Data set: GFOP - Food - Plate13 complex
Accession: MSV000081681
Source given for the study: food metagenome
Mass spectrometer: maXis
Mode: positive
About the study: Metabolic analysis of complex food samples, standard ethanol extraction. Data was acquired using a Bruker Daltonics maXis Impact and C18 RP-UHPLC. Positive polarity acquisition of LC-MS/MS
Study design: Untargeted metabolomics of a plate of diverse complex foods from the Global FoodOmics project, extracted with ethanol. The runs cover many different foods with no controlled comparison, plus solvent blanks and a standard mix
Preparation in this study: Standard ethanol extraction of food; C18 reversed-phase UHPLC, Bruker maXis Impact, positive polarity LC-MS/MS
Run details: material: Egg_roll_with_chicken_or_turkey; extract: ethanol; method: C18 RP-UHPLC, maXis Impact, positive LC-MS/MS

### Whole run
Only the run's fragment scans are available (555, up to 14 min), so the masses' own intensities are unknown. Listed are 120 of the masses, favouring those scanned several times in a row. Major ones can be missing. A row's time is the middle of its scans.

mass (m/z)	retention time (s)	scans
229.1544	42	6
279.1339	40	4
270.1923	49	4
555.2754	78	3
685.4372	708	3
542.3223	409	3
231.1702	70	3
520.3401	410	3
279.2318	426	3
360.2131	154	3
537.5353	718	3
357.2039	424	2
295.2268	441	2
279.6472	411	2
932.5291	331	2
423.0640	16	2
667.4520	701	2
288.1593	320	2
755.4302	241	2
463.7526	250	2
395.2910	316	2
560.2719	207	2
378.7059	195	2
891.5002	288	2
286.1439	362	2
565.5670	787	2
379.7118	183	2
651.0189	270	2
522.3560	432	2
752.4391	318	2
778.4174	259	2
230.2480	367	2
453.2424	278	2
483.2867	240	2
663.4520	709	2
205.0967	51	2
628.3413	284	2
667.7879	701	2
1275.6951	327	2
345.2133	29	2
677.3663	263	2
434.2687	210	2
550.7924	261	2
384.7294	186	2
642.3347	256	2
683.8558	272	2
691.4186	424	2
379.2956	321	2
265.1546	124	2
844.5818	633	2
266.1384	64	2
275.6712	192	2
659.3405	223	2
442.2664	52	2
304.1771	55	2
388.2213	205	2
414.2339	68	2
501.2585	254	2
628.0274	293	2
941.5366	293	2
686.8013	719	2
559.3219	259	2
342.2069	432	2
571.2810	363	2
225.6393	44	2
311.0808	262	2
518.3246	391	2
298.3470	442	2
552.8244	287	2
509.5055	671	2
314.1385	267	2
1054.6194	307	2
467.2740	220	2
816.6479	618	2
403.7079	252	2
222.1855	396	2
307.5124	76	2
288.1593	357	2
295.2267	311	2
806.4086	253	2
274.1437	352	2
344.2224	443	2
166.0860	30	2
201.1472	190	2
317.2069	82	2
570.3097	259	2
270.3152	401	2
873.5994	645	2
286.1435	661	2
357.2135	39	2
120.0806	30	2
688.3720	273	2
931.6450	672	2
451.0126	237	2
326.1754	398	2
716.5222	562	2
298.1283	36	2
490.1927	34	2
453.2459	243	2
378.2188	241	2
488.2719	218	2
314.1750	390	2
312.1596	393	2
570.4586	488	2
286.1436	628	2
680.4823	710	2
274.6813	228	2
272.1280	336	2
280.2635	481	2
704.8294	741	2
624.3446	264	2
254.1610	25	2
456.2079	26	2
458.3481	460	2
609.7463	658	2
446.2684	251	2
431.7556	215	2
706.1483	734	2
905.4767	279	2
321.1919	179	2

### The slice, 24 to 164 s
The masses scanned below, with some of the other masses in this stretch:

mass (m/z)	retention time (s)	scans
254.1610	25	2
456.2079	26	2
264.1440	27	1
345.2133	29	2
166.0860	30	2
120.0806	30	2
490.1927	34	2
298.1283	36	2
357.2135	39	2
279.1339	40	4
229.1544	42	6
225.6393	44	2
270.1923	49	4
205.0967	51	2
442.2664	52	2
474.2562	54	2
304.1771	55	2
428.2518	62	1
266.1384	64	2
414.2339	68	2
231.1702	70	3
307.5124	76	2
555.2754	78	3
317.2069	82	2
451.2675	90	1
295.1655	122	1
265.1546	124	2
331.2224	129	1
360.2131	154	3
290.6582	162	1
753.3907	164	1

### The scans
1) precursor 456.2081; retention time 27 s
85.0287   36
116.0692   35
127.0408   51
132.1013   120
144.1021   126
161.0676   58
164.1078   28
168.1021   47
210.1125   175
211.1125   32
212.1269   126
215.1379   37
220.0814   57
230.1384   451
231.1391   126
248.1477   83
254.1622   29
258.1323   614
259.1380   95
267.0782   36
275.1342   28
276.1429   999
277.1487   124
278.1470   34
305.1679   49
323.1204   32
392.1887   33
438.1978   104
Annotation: Assigned product ions: 276.1429 C12H22NO6+, 258.1323 C12H20NO5+, 230.1384 C11H20NO4+, 212.1269 C11H18NO3+, 210.1125 C11H16NO3+, 144.1021 C7H14NO2+. Likely formula C18H33NO12 ([M+H]+, ion C18H34NO12+). Estimated probability 0.97.
Possible structures for C18H33NO12 [M+H]+ (probability):
CC(C)CC(NCC1(O)OCC(O)C(OC2OC(CO)C(O)C(O)C2O)C1O)C(=O)O, p=0.23
CC(C)CC(NCC1(O)OC(CO)C(OC2OC(CO)C(O)C(O)C2O)C1O)C(=O)O, p=0.13
not listed, p=0.64

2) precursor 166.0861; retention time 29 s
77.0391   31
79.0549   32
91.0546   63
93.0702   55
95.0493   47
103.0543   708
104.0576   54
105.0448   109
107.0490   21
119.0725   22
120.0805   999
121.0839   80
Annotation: Assigned ions: 120.0805 C8H10N+, 103.0543 C8H7+, 93.0702 C7H9+, 91.0546 C7H7+. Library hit: Phenylalanine; C9H11NO2; [M+H]+; NC(Cc1ccccc1)C(=O)O.

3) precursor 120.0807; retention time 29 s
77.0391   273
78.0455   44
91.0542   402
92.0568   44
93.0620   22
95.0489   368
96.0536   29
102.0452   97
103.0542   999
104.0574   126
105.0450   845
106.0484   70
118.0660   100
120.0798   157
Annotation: Fragments: 103.0542 C8H7+, 91.0542 C7H7+, 77.0391 C6H5+. Composition C8H10N+; not identified further. Possibly formed in the source. Estimated probability 1.00.

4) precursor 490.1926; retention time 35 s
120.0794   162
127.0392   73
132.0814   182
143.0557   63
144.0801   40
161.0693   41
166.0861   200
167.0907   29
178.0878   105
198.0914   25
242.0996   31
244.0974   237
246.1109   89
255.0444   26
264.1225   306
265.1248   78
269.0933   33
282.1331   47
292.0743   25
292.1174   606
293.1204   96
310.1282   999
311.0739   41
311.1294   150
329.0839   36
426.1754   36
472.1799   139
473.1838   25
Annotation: Assigned product ions: 310.1282 C15H20NO6+, 292.1174 C15H18NO5+, 264.1225 C14H18NO4+. Likely formula C21H31NO12 ([M+H]+, ion C21H32NO12+). Estimated probability 0.99.
Possible structures for C21H31NO12 [M+H]+ (probability):
O=C(O)C(Cc1ccccc1)NCC1(O)OCC(O)C(OC2OC(CO)C(O)C(O)C2O)C1O, p=0.24
O=C(O)C(Cc1ccccc1)NCC1(O)OC(CO)C(OC2OC(CO)C(O)C(O)C2O)C1O (in silico), p=0.06
not listed, p=0.70

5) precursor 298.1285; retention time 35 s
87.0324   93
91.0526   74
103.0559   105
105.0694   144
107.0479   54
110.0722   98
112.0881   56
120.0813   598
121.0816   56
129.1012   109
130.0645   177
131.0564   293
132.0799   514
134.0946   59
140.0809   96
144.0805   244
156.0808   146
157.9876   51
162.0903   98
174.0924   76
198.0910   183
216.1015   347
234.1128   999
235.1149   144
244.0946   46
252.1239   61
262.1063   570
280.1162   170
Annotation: Fragment formulas: 234.1128 C13H16NO3+, 120.0813 C8H10N+. Likely formula C14H19NO6 ([M+H]+, ion C14H20NO6+). Estimated probability 0.98.
Possible structures for C14H19NO6 [M+H]+ (probability):
O=C(O)C(Cc1ccccc1)NCC1(O)OCC(O)C1O, p=0.28
O=CC(NC(Cc1ccccc1)C(=O)O)C(O)C(O)CO (in silico), p=0.05
O=C(O)C(Cc1ccccc1)N=CC(O)C(O)C(O)CO (in silico), p=0.03
not listed, p=0.64

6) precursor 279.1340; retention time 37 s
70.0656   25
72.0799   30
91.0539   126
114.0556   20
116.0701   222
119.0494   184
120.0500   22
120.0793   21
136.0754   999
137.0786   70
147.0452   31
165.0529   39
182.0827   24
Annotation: Assigned ions: 136.0754 C8H10NO+, 119.0494 C8H7O+, 116.0701 C5H10NO2+, 114.0556 C5H8NO2+, 91.0539 C7H7+, 70.0656 C4H8N+. [M+H]+ of C14H18N2O4. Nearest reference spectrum tyrosyl-proline, Oc1ccc(CC(N)C(=O)N2CCCC2C(=O)O)cc1; the fit is partial, so an isomer is as likely.

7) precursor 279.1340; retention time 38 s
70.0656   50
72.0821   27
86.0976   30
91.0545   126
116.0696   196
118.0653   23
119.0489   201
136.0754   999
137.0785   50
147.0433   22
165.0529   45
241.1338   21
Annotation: Assigned ions: 136.0754 C8H10NO+, 119.0489 C8H7O+, 116.0696 C5H10NO2+. Formula C14H18N2O4, ion [M+H]+. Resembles tyrosyl-proline (NC(Cc1ccc(O)cc1)C(=O)N1CCCC1C(=O)O) but not peak for peak; possibly an isomer.

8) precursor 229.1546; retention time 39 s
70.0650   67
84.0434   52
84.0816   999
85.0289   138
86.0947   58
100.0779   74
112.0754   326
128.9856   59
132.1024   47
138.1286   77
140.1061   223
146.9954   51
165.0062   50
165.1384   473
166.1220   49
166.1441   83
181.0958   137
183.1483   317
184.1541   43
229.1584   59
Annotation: Fragments: 183.1483 C10H19N2O+, 165.1384 C10H17N2+, 112.0754 C6H10NO+, 84.0816 C5H10N+. Likely formula C11H20N2O3 ([M+H]+, ion C11H21N2O3+). Estimated probability 0.83.

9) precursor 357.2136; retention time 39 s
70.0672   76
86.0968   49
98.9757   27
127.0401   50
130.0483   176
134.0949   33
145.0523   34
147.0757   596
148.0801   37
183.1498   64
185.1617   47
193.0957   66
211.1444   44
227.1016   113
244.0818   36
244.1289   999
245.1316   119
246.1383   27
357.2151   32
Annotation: Assigned product ions: 244.1289 C10H18N3O4+, 227.1016 C10H15N2O4+, 211.1444 C11H19N2O2+, 183.1498 C10H19N2O+, 147.0757 C5H11N2O3+, 86.0968 C5H12N+. Tentatively Ile-Pro-Gln, CCC(C)C(N)C(=O)N1CCCC1C(=O)NC(CCC(N)=O)C(=O)O or a related isomer (C16H28N4O5, [M+H]+). Estimated probability 0.53.
Possible structures for C16H28N4O5 [M+H]+ (probability):
Ile-Pro-Gln, CCC(C)C(N)C(=O)N1CCCC1C(=O)NC(CCC(N)=O)C(=O)O, p=0.38
Leu-Pro-Gln, CC(C)CC(N)C(=O)N1CCCC1C(=O)NC(CCC(N)=O)C(=O)O, p=0.20
not listed, p=0.42

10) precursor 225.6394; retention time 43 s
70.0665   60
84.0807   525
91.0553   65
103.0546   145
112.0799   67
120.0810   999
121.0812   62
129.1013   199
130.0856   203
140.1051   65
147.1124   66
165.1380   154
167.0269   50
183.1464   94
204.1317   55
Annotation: Not annotated.

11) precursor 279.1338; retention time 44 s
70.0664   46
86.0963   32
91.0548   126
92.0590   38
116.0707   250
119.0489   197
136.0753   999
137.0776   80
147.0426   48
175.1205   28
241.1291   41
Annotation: C14H18N2O4, [M+H]+: tyrosyl-proline or an isomer (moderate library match). NC(Cc1ccc(O)cc1)C(=O)N1CCCC1C(=O)O

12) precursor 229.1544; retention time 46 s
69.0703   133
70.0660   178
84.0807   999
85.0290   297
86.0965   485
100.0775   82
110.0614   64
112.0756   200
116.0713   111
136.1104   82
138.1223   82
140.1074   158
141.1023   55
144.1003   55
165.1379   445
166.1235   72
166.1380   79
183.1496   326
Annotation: Peaks explained: 183.1496 C10H19N2O+, 165.1379 C10H17N2+, 112.0756 C6H10NO+, 86.0965 C5H12N+, 85.0290 C4H5O2+, 84.0807 C5H10N+. Likely formula C11H20N2O3 ([M+H]+, ion C11H21N2O3+). Estimated probability 0.82. Likely class: Carboxylic acids and derivatives.

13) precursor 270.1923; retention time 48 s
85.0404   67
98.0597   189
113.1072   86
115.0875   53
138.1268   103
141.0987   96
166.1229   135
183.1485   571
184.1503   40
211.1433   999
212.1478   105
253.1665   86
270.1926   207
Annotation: Fragment formulas: 211.1433 C11H19N2O2+, 183.1485 C10H19N2O+. Likely formula C12H23N5O2 ([M+H]+, ion C12H24N5O2+). Estimated probability 0.97. Likely class: Carboxylic acids and derivatives.
Possible structures for C12H23N5O2 [M+H]+ (probability):
cyclo(L-Leu-Arg), CC(C)CC1NC(=O)C(CCCNC(=N)N)NC1=O, p=0.44
CCC(C)C1NC(=O)C(CCCNC(=N)N)NC1=O (in silico), p=0.07
not listed, p=0.49

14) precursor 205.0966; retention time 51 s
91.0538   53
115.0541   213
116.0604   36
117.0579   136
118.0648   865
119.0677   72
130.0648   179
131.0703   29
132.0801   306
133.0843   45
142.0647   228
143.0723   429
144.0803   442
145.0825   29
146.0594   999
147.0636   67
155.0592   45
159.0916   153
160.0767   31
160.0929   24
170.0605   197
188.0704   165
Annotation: Fragments: 146.0594 C9H8NO+, 118.0648 C8H8N+. Putatively Tryptophan (C11H12N2O2, [M+H]+): NC(Cc1c[nH]c2ccccc12)C(=O)O

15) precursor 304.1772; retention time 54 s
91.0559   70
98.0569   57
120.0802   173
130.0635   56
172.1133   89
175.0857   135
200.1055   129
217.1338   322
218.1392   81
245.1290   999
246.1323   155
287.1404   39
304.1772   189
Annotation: Fragment formulas: 245.1290 C14H17N2O2+, 217.1338 C13H17N2O+. Likely N=C(N)NCCCC1NC(=O)C(Cc2ccccc2)NC1=O or a close isomer (C15H21N5O2, [M+H]+). Estimated probability 0.79.

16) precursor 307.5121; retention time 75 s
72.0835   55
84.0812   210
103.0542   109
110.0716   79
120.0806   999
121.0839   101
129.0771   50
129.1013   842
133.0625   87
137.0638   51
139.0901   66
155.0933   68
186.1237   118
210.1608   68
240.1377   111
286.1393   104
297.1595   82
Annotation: By mass alone: 103.0542 C8H7+, 84.0812 C5H10N+.

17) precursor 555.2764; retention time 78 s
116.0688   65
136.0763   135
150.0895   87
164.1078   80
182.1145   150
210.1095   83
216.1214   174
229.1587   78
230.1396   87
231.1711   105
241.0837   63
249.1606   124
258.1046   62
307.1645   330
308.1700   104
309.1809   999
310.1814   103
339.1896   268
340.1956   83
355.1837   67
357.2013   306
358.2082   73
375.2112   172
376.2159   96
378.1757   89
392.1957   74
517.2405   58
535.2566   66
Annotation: Losses from the precursor: C6H12O6 to 375.2112, C12H20O10 to 231.1711. By mass alone: 164.1078 C10H14NO+, 136.0763 C8H10NO+.

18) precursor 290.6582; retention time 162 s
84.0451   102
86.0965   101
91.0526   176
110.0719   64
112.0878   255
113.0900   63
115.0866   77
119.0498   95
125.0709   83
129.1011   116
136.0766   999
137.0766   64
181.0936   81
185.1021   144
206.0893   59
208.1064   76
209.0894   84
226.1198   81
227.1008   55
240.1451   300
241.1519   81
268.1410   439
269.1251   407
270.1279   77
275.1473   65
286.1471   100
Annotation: By mass alone: 86.0965 C5H12N+, 84.0451 C4H6NO+.

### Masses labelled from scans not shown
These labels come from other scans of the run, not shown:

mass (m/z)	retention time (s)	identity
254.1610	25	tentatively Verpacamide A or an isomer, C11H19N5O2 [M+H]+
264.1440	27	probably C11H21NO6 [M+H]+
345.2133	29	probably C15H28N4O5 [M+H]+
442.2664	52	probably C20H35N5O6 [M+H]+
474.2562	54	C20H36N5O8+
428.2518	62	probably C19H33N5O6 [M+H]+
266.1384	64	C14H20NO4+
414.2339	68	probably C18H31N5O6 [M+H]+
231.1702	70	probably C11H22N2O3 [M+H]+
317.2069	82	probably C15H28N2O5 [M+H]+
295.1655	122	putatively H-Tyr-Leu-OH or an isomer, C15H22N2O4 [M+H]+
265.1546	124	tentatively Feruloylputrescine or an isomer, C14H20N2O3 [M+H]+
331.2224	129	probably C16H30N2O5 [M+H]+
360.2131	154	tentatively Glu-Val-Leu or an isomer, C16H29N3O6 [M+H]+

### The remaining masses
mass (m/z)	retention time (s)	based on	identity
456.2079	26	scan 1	probably C18H33NO12 [M+H]+
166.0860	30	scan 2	putatively Phenylalanine, C9H11NO2 [M+H]+
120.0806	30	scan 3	C8H10N+
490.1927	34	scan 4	probably C21H31NO12 [M+H]+
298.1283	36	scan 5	probably C14H19NO6 [M+H]+
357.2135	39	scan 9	tentatively Ile-Pro-Gln or an isomer, C16H28N4O5 [M+H]+
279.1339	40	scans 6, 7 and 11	tentatively tyrosyl-proline or an isomer, C14H18N2O4 [M+H]+
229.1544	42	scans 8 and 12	probably C11H20N2O3 [M+H]+
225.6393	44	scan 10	unlabelled
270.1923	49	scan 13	probably C12H23N5O2 [M+H]+
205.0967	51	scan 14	putatively Tryptophan, C11H12N2O2 [M+H]+
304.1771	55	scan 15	likely N=C(N)NCCCC1NC(=O)C(Cc2ccccc2)NC1=O or an isomer, C15H21N5O2 [M+H]+
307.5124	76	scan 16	unlabelled
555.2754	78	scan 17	unlabelled
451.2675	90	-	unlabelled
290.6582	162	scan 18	unlabelled
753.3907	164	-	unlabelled